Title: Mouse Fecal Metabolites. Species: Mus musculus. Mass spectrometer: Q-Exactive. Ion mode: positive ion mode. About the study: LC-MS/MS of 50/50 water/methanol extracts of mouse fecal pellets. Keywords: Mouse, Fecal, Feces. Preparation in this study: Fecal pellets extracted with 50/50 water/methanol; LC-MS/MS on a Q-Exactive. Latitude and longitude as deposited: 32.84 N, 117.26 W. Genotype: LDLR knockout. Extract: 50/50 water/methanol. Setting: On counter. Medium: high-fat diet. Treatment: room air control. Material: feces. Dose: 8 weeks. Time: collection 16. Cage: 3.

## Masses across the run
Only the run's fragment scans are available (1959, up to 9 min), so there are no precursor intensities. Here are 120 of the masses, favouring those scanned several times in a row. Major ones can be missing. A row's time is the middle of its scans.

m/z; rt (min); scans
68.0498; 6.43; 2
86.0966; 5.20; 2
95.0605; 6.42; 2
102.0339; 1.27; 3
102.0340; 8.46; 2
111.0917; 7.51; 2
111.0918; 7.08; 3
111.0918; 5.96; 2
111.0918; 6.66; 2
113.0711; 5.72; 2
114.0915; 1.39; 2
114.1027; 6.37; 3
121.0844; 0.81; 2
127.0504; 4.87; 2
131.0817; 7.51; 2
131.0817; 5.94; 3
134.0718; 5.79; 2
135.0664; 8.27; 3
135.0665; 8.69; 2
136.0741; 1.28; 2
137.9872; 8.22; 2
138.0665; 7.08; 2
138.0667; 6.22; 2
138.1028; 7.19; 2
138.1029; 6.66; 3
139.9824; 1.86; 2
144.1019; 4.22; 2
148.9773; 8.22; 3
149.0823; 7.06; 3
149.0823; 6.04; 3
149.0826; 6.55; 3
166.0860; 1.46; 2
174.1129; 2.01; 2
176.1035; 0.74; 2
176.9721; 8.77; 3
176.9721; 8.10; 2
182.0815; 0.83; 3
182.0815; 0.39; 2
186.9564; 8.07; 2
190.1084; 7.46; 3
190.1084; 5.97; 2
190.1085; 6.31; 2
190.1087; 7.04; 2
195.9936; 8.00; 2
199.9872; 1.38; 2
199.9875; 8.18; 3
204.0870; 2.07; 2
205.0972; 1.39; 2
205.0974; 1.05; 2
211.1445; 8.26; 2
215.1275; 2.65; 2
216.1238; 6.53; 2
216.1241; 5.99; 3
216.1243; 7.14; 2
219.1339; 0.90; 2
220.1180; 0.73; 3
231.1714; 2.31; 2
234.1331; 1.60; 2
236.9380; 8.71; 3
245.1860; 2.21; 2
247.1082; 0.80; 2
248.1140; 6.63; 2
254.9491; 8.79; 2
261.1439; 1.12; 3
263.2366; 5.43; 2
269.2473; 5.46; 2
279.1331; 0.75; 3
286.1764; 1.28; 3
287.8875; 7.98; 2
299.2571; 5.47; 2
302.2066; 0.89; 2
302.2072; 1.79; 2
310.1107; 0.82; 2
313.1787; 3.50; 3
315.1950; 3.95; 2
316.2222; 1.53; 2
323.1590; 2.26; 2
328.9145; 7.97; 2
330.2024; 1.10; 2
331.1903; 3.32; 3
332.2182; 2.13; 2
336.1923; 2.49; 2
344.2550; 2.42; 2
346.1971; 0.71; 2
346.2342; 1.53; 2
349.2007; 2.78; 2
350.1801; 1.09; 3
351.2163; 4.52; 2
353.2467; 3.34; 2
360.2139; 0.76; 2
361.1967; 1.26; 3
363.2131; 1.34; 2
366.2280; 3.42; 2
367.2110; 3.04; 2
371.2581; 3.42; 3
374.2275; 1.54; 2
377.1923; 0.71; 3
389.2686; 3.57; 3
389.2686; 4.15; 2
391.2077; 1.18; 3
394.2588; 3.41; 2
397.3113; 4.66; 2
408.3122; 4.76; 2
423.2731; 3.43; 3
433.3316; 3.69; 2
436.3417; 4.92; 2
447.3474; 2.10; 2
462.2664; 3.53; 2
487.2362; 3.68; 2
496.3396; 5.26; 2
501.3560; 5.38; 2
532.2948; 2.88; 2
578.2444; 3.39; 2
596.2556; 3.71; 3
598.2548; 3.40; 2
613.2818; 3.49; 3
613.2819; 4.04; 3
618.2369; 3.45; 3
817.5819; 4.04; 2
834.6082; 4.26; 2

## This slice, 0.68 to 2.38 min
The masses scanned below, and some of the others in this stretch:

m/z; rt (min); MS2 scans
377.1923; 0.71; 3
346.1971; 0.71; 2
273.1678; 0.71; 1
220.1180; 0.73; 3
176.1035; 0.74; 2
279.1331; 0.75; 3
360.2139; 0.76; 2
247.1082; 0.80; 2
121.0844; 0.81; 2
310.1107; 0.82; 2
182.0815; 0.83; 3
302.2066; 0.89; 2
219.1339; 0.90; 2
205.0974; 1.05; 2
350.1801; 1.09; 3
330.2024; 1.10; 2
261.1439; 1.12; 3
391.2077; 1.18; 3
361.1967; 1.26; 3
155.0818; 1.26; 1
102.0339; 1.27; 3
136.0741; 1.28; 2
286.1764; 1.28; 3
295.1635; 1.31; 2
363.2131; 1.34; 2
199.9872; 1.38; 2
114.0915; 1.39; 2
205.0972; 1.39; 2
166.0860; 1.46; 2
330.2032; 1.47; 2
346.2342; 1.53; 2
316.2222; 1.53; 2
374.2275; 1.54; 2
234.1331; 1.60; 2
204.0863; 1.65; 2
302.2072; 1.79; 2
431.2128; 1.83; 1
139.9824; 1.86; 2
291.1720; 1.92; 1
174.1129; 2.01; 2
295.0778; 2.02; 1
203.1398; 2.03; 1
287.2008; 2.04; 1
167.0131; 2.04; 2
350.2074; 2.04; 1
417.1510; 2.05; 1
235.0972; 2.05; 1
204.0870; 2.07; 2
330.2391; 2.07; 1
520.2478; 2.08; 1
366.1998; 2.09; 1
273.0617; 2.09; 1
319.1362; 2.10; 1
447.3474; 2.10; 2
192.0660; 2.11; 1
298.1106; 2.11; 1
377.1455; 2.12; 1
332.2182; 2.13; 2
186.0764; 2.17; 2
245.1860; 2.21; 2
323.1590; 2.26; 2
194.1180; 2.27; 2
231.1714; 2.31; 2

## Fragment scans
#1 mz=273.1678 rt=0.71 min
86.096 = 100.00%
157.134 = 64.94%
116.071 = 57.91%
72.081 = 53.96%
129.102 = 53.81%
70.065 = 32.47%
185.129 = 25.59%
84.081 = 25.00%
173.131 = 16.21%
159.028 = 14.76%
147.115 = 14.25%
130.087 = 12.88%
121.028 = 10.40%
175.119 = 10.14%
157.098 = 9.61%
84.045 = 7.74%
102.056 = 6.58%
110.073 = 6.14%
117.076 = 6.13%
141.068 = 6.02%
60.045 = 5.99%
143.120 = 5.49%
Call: Fragments with one fitting formula: 86.096 C5H12N+, 84.081 C5H10N+, 84.045 C4H6NO+, 72.081 C4H10N+, 70.065 C4H8N+.

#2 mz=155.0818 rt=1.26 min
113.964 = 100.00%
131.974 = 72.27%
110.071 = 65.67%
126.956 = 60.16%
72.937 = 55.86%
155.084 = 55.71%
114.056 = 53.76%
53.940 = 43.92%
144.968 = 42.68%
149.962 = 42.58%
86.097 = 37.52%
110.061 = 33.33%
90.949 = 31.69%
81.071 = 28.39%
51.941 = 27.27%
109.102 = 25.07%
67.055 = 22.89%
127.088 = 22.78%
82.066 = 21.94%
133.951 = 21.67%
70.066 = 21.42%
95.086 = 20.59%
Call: Neutral losses: CO to 127.088, CH3NO to 110.061. Fragments with one fitting formula: 110.061 C6H8NO+, 86.097 C5H12N+, 82.066 C5H8N+, 81.071 C6H9+, 67.055 C5H7+.

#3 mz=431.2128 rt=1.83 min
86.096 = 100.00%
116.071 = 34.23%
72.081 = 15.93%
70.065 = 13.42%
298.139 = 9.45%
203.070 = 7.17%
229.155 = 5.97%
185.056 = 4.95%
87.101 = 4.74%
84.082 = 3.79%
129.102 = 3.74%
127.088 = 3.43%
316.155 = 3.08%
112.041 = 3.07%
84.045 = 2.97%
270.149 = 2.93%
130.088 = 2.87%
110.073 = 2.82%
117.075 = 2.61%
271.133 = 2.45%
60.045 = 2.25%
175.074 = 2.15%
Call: C18H31N4O8+; most likely C18H30N4O8 as [M+H]+. No structure assigned.
Chance of each structure for C18H30N4O8 [M+H]+:
CC(C)CC(NC(=O)C(CC(=O)O)NC(=O)C(N)CO)C(=O)N1CCCC1C(=O)O (in silico): 0.07
CCC(C)C(NC(=O)C(CC(=O)O)NC(=O)C(N)CO)C(=O)N1CCCC1C(=O)O (in silico): 0.05
not listed: 0.88

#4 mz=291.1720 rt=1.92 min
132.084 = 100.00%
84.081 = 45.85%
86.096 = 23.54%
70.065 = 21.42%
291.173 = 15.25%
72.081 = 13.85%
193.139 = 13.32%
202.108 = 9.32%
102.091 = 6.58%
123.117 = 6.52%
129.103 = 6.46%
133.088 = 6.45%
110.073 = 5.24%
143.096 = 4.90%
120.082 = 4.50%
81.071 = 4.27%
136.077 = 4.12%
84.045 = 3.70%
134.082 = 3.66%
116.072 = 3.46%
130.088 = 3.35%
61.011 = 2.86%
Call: C13H27N2O3S+; most likely C13H26N2O3S as [M+H]+. No structure assigned. Likely class: Carboxylic acids and derivatives.

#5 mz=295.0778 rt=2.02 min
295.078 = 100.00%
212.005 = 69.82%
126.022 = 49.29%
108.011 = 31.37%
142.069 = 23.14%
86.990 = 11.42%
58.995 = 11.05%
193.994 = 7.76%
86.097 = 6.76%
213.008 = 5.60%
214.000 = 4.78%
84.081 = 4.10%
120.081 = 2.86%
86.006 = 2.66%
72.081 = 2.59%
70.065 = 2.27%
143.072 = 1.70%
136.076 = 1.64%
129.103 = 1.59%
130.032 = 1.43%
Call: C10H19N2O4S2+; most likely C10H18N2O4S2 as [M+H]+. No structure assigned. Likely class: Carboxylic acids and derivatives.
Chance of each structure for C10H18N2O4S2 [M+H]+:
CCC(C)C1=NC(C(=O)NCCS(=O)(=O)O)CS1: 0.48
not listed: 0.52

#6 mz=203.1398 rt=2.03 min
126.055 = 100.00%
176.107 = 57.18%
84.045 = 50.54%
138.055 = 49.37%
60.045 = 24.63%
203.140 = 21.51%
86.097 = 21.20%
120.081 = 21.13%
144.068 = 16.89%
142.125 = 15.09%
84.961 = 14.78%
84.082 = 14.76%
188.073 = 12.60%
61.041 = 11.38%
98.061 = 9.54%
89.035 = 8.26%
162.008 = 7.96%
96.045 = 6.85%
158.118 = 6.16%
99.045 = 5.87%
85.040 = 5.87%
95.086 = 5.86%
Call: Fragments: 126.055 C6H8NO2+, 84.045 C4H6NO+. Ion formula probably C9H19N2O3+.

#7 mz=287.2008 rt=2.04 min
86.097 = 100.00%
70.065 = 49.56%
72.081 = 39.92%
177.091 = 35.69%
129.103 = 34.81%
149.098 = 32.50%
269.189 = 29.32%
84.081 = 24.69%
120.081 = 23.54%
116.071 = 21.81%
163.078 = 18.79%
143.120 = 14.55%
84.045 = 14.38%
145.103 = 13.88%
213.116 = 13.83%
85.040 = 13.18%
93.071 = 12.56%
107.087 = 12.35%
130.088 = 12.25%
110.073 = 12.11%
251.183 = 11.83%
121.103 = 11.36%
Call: Neutral losses: H2O to 269.189. Fragments with one fitting formula: 86.097 C5H12N+, 84.081 C5H10N+, 84.045 C4H6NO+, 72.081 C4H10N+, 70.065 C4H8N+.

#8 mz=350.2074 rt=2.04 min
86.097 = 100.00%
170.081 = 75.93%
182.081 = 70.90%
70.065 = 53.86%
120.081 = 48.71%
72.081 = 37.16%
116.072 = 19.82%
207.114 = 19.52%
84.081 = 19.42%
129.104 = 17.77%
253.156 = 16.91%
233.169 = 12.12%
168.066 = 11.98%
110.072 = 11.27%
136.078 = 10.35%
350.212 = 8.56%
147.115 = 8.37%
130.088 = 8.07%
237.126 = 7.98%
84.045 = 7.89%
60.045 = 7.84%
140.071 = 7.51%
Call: Fragment formulas: 170.081 C8H12NO3+, 86.097 C5H12N+. C18H28N3O4+; most likely C18H27N3O4 as [M+H]+. No structure assigned.
Chance of each structure for C18H27N3O4 [M+H]+:
Leu-Ala-Phe, CC(C)CC(N)C(=O)NC(C)C(=O)NC(Cc1ccccc1)C(=O)O: 0.10
Ile-Ala-Phe, CCC(C)C(N)C(=O)NC(C)C(=O)NC(Cc1ccccc1)C(=O)O: 0.03
not listed: 0.87

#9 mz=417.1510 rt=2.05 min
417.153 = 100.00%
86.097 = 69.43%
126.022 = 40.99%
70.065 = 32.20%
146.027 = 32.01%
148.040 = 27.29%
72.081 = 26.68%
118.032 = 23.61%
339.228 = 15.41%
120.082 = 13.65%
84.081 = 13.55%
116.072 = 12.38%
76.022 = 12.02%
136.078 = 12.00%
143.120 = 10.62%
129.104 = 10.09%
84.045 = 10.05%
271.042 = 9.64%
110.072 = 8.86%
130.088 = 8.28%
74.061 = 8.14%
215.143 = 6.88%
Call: Candidate ion formulas, none certain: C18H29N2O5S2+, score 0.08. Fragments with one fitting formula: 86.097 C5H12N+, 84.081 C5H10N+, 84.045 C4H6NO+, 72.081 C4H10N+, 70.065 C4H8N+.

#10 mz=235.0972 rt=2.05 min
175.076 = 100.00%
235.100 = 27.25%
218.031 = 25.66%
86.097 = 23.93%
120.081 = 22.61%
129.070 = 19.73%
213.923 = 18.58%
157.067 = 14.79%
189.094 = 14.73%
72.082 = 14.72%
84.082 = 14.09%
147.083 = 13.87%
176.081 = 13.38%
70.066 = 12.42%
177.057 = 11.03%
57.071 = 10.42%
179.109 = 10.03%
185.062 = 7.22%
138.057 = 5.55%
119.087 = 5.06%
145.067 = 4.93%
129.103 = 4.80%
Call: Neutral losses: C2H4O2 to 175.076. Fragments with one fitting formula: 129.070 C10H9+, 86.097 C5H12N+, 84.082 C5H10N+, 72.082 C4H10N+, 70.066 C4H8N+.

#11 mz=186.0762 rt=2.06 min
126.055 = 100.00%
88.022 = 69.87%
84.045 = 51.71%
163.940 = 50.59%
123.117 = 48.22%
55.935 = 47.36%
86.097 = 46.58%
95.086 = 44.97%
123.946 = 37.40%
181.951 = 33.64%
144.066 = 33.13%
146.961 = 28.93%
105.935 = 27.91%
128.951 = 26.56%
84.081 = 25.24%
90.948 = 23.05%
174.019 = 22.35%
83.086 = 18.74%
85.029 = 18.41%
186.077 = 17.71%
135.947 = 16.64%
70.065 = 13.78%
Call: Composition C8H12NO4+; not identified further. Some main peaks are unassigned, so the spectrum may be mixed.

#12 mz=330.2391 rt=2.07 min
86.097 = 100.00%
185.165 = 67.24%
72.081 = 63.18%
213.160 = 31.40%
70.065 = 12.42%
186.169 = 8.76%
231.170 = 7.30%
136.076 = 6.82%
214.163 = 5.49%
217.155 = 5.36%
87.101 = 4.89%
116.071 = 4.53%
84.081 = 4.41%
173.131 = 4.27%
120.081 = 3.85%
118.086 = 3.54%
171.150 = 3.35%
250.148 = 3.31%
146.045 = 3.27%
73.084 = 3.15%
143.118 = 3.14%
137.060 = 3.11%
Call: C16H32N3O4+; most likely C16H31N3O4 as [M+H]+. No structure assigned. Likely class: Polypeptides.
Chance of each structure for C16H31N3O4 [M+H]+:
Leu-Val-Val, CC(C)CC(N)C(=O)NC(C(=O)NC(C(=O)O)C(C)C)C(C)C: 0.11
Ile-Val-Val, CCC(C)C(N)C(=O)NC(C(=O)NC(C(=O)O)C(C)C)C(C)C: 0.05
Val-Ile-Val, CCC(C)C(NC(=O)C(N)C(C)C)C(=O)NC(C(=O)O)C(C)C: 0.05
Val-Leu-Val, CC(C)CC(NC(=O)C(N)C(C)C)C(=O)NC(C(=O)O)C(C)C: 0.03
not listed: 0.76

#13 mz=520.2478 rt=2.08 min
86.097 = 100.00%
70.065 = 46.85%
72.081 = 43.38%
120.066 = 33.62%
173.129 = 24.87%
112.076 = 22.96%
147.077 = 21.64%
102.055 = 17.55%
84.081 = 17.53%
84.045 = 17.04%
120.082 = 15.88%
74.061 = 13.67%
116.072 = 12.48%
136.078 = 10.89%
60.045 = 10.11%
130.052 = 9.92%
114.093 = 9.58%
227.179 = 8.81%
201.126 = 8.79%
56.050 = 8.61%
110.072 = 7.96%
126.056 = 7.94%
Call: Fragments with one fitting formula: 120.066 C4H10NO3+, 102.055 C4H8NO2+, 86.097 C5H12N+, 72.081 C4H10N+, 70.065 C4H8N+.

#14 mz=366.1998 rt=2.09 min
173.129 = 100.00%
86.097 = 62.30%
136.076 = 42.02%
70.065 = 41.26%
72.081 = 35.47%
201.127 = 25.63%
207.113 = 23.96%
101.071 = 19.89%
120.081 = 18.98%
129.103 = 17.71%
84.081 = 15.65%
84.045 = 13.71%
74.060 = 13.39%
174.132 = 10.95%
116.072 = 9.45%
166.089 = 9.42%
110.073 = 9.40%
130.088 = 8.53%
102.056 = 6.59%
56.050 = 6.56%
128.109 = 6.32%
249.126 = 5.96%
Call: [M+H]+ of C18H27N3O5; a weak lead is Ala-Tyr-Ile, CCC(C)C(NC(=O)C(Cc1ccc(O)cc1)NC(=O)C(C)N)C(=O)O or something close to it.

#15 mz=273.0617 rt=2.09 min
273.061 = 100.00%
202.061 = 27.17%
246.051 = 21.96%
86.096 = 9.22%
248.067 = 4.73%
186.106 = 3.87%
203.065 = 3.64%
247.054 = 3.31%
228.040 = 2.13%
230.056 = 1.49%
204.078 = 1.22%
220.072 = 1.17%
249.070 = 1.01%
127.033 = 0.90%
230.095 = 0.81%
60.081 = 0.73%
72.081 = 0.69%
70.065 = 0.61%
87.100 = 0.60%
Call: Fragments: 246.051 C11H8N3O4+, 228.040 C11H6N3O3+, 202.061 C10H8N3O2+. C12H9N4O4+; most likely C12H8N4O4 as [M+H]+. No structure assigned. Likely class: Pteridines and derivatives.
Chance of each structure for C12H8N4O4 [M+H]+:
5-methyl-[1,3]benzodioxolo[5,6-g]pteridine-7,9-dione, Cn1c2nc(=O)[nH]c(=O)c-2nc2cc3c(cc21)OCO3: 0.11
7-methyl-2,4-dioxo-1H-benzo[g]pteridine-8-carboxylic acid, Cc1cc2nc3c(=O)[nH]c(=O)[nH]c3nc2cc1C(=O)O: 0.08
8-methyl-2,4-dioxo-1H-benzo[g]pteridine-7-carboxylic acid, Cc1cc2nc3[nH]c(=O)[nH]c(=O)c3nc2cc1C(=O)O: 0.07
not listed: 0.74

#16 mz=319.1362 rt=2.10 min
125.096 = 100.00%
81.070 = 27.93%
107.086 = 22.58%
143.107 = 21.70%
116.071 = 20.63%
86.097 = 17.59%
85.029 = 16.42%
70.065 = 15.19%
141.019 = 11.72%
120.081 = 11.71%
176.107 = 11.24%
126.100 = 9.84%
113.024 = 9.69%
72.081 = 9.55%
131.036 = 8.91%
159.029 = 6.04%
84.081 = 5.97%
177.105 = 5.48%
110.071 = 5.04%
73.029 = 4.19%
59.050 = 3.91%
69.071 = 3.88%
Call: Fragments with one fitting formula: 116.071 C5H10NO2+, 107.086 C8H11+, 86.097 C5H12N+, 85.029 C4H5O2+, 81.070 C6H9+.

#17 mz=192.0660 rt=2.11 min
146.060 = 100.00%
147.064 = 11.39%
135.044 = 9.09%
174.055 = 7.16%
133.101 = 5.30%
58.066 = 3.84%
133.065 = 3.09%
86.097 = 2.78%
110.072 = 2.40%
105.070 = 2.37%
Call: Fragment formulas: 174.055 C10H8NO2+, 146.060 C9H8NO+, 135.044 C8H7O2+. Tentatively 5-hydroxyindole-3-acetic acid, O=C(O)Cc1c[nH]c2ccc(O)cc12 (C10H9NO3, [M+H]+). Likely class: Indoles and derivatives.
Chance of each structure for C10H9NO3 [M+H]+:
5-hydroxyindole-3-acetic acid, O=C(O)Cc1c[nH]c2ccc(O)cc12: 0.55
(2-oxo-2,3-dihydro-1H-indol-3-yl)acetic acid, O=C(O)CC1C(O)=Nc2ccccc21: 0.07
not listed: 0.38

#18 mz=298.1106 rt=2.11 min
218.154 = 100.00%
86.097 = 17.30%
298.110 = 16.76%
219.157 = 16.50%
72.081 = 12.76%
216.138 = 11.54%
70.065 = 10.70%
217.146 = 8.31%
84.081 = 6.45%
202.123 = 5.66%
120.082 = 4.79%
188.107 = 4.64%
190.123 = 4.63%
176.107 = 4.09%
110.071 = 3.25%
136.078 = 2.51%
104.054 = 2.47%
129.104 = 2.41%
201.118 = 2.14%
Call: Candidate ion formulas, none certain: C14H20NO4S+, score 0.45. Neutral losses: SO3 to 218.154. Fragments with one fitting formula: 86.097 C5H12N+, 84.081 C5H10N+, 72.081 C4H10N+, 70.065 C4H8N+.

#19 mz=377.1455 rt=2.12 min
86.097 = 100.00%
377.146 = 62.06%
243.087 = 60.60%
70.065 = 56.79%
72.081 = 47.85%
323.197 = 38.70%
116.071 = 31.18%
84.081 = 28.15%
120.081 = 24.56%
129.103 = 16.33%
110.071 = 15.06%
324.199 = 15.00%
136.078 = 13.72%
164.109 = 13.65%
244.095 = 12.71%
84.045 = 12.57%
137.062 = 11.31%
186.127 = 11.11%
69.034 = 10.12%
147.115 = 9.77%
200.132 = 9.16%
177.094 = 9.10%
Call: Likely Riboflavin, Cc1cc2nc3c(=O)[nH]c(=O)nc-3n(CC(O)C(O)C(O)CO)c2cc1C (C17H20N4O6, [M+H]+). Likely class: Pteridines and derivatives.
Chance of each structure for C17H20N4O6 [M+H]+:
Riboflavin, Cc1cc2nc3c(=O)[nH]c(=O)nc-3n(CC(O)C(O)C(O)CO)c2cc1C: 0.79
Cc1cc2nc3[nH]c(=O)n(CC(O)C(O)C(O)CO)c(=O)c3nc2cc1C: 0.04
not listed: 0.17

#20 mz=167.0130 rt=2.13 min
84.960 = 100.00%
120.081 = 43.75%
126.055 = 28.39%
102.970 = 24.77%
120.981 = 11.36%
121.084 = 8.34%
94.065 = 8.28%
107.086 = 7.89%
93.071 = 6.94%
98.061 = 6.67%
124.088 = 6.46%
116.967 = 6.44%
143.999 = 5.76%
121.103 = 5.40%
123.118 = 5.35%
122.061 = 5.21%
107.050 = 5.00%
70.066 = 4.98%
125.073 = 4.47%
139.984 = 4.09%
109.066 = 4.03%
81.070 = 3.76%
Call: Reads as calcium adduct ion (CaC5H7N2O2+). A better scan would help confirm this.

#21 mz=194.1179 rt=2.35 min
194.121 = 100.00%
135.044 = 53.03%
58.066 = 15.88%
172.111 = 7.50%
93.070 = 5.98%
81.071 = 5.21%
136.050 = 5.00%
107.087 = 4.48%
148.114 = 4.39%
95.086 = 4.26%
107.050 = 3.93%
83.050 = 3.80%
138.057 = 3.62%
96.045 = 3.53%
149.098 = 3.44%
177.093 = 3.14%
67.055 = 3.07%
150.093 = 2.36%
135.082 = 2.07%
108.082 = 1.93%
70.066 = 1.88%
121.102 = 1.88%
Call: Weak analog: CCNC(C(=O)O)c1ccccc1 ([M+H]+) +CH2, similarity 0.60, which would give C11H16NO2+. Candidate ion formulas, none certain: C11H16NO2+, score 0.85. The first would be C11H15NO2 as [M+H]+. Neutral losses: C3H9N to 135.044. Fragments with one fitting formula: 107.087 C8H11+, 95.086 C7H11+, 93.070 C7H9+, 81.071 C6H9+, 58.066 C3H8N+.

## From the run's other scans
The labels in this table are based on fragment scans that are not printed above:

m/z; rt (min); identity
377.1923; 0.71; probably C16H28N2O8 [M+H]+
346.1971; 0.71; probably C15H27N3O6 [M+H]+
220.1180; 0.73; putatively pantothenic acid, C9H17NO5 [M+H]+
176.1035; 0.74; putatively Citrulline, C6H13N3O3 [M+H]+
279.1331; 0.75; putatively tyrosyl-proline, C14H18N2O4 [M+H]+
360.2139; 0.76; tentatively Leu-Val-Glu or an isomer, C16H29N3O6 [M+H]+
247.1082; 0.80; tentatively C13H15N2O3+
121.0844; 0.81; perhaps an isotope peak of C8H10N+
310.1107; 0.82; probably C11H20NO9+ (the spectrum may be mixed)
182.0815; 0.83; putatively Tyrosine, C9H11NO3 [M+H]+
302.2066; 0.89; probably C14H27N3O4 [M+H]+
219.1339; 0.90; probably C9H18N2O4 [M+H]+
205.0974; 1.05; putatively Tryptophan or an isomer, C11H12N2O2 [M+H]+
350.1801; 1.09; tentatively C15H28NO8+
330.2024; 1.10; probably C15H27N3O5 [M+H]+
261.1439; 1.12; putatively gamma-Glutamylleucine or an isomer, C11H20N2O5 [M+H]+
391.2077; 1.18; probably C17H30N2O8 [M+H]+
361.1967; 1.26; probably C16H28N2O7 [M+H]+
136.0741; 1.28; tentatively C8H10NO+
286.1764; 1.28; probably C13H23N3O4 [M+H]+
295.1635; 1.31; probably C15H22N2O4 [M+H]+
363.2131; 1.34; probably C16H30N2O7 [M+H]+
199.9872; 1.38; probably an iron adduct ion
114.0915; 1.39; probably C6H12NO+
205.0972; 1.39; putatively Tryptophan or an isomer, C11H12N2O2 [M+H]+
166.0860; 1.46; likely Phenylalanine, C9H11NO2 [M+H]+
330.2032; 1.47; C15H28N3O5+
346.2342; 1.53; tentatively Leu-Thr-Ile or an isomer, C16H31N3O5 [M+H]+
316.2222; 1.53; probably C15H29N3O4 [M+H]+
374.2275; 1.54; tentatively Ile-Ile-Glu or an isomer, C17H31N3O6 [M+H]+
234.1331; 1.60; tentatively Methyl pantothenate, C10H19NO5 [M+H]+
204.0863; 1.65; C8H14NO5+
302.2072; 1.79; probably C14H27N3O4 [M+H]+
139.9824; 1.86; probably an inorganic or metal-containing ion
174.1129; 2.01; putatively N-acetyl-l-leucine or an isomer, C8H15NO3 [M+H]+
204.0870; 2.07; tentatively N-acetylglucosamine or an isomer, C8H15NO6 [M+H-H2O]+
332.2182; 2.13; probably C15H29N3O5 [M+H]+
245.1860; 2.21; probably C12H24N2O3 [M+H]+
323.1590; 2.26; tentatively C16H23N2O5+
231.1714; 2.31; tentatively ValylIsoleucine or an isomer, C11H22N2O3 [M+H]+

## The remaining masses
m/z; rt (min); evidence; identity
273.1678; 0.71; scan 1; no label
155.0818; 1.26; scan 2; no label
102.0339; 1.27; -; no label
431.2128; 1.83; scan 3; probably C18H30N4O8 [M+H]+
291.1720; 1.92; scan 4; probably C13H26N2O3S [M+H]+
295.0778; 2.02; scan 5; probably C10H18N2O4S2 [M+H]+
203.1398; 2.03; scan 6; tentatively C9H19N2O3+
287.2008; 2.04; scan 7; no label
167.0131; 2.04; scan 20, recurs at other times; probably a calcium adduct ion (perhaps background, or a peak's tail)
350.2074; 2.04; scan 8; probably C18H27N3O4 [M+H]+
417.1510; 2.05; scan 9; no label
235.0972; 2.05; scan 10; no label
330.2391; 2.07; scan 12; probably C16H31N3O4 [M+H]+
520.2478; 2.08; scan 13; no label
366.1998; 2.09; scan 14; tentatively Ala-Tyr-Ile or an isomer, C18H27N3O5 [M+H]+
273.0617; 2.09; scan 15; probably C12H8N4O4 [M+H]+
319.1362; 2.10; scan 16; no label
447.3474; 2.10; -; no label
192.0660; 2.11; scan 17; tentatively 5-hydroxyindole-3-acetic acid, C10H9NO3 [M+H]+
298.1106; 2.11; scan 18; no label
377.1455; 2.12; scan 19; likely Riboflavin, C17H20N4O6 [M+H]+
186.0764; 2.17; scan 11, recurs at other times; probably C8H12NO4+ (the spectrum may be mixed) (perhaps background, or a peak's tail)
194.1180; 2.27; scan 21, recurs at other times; no label (perhaps background, or a peak's tail)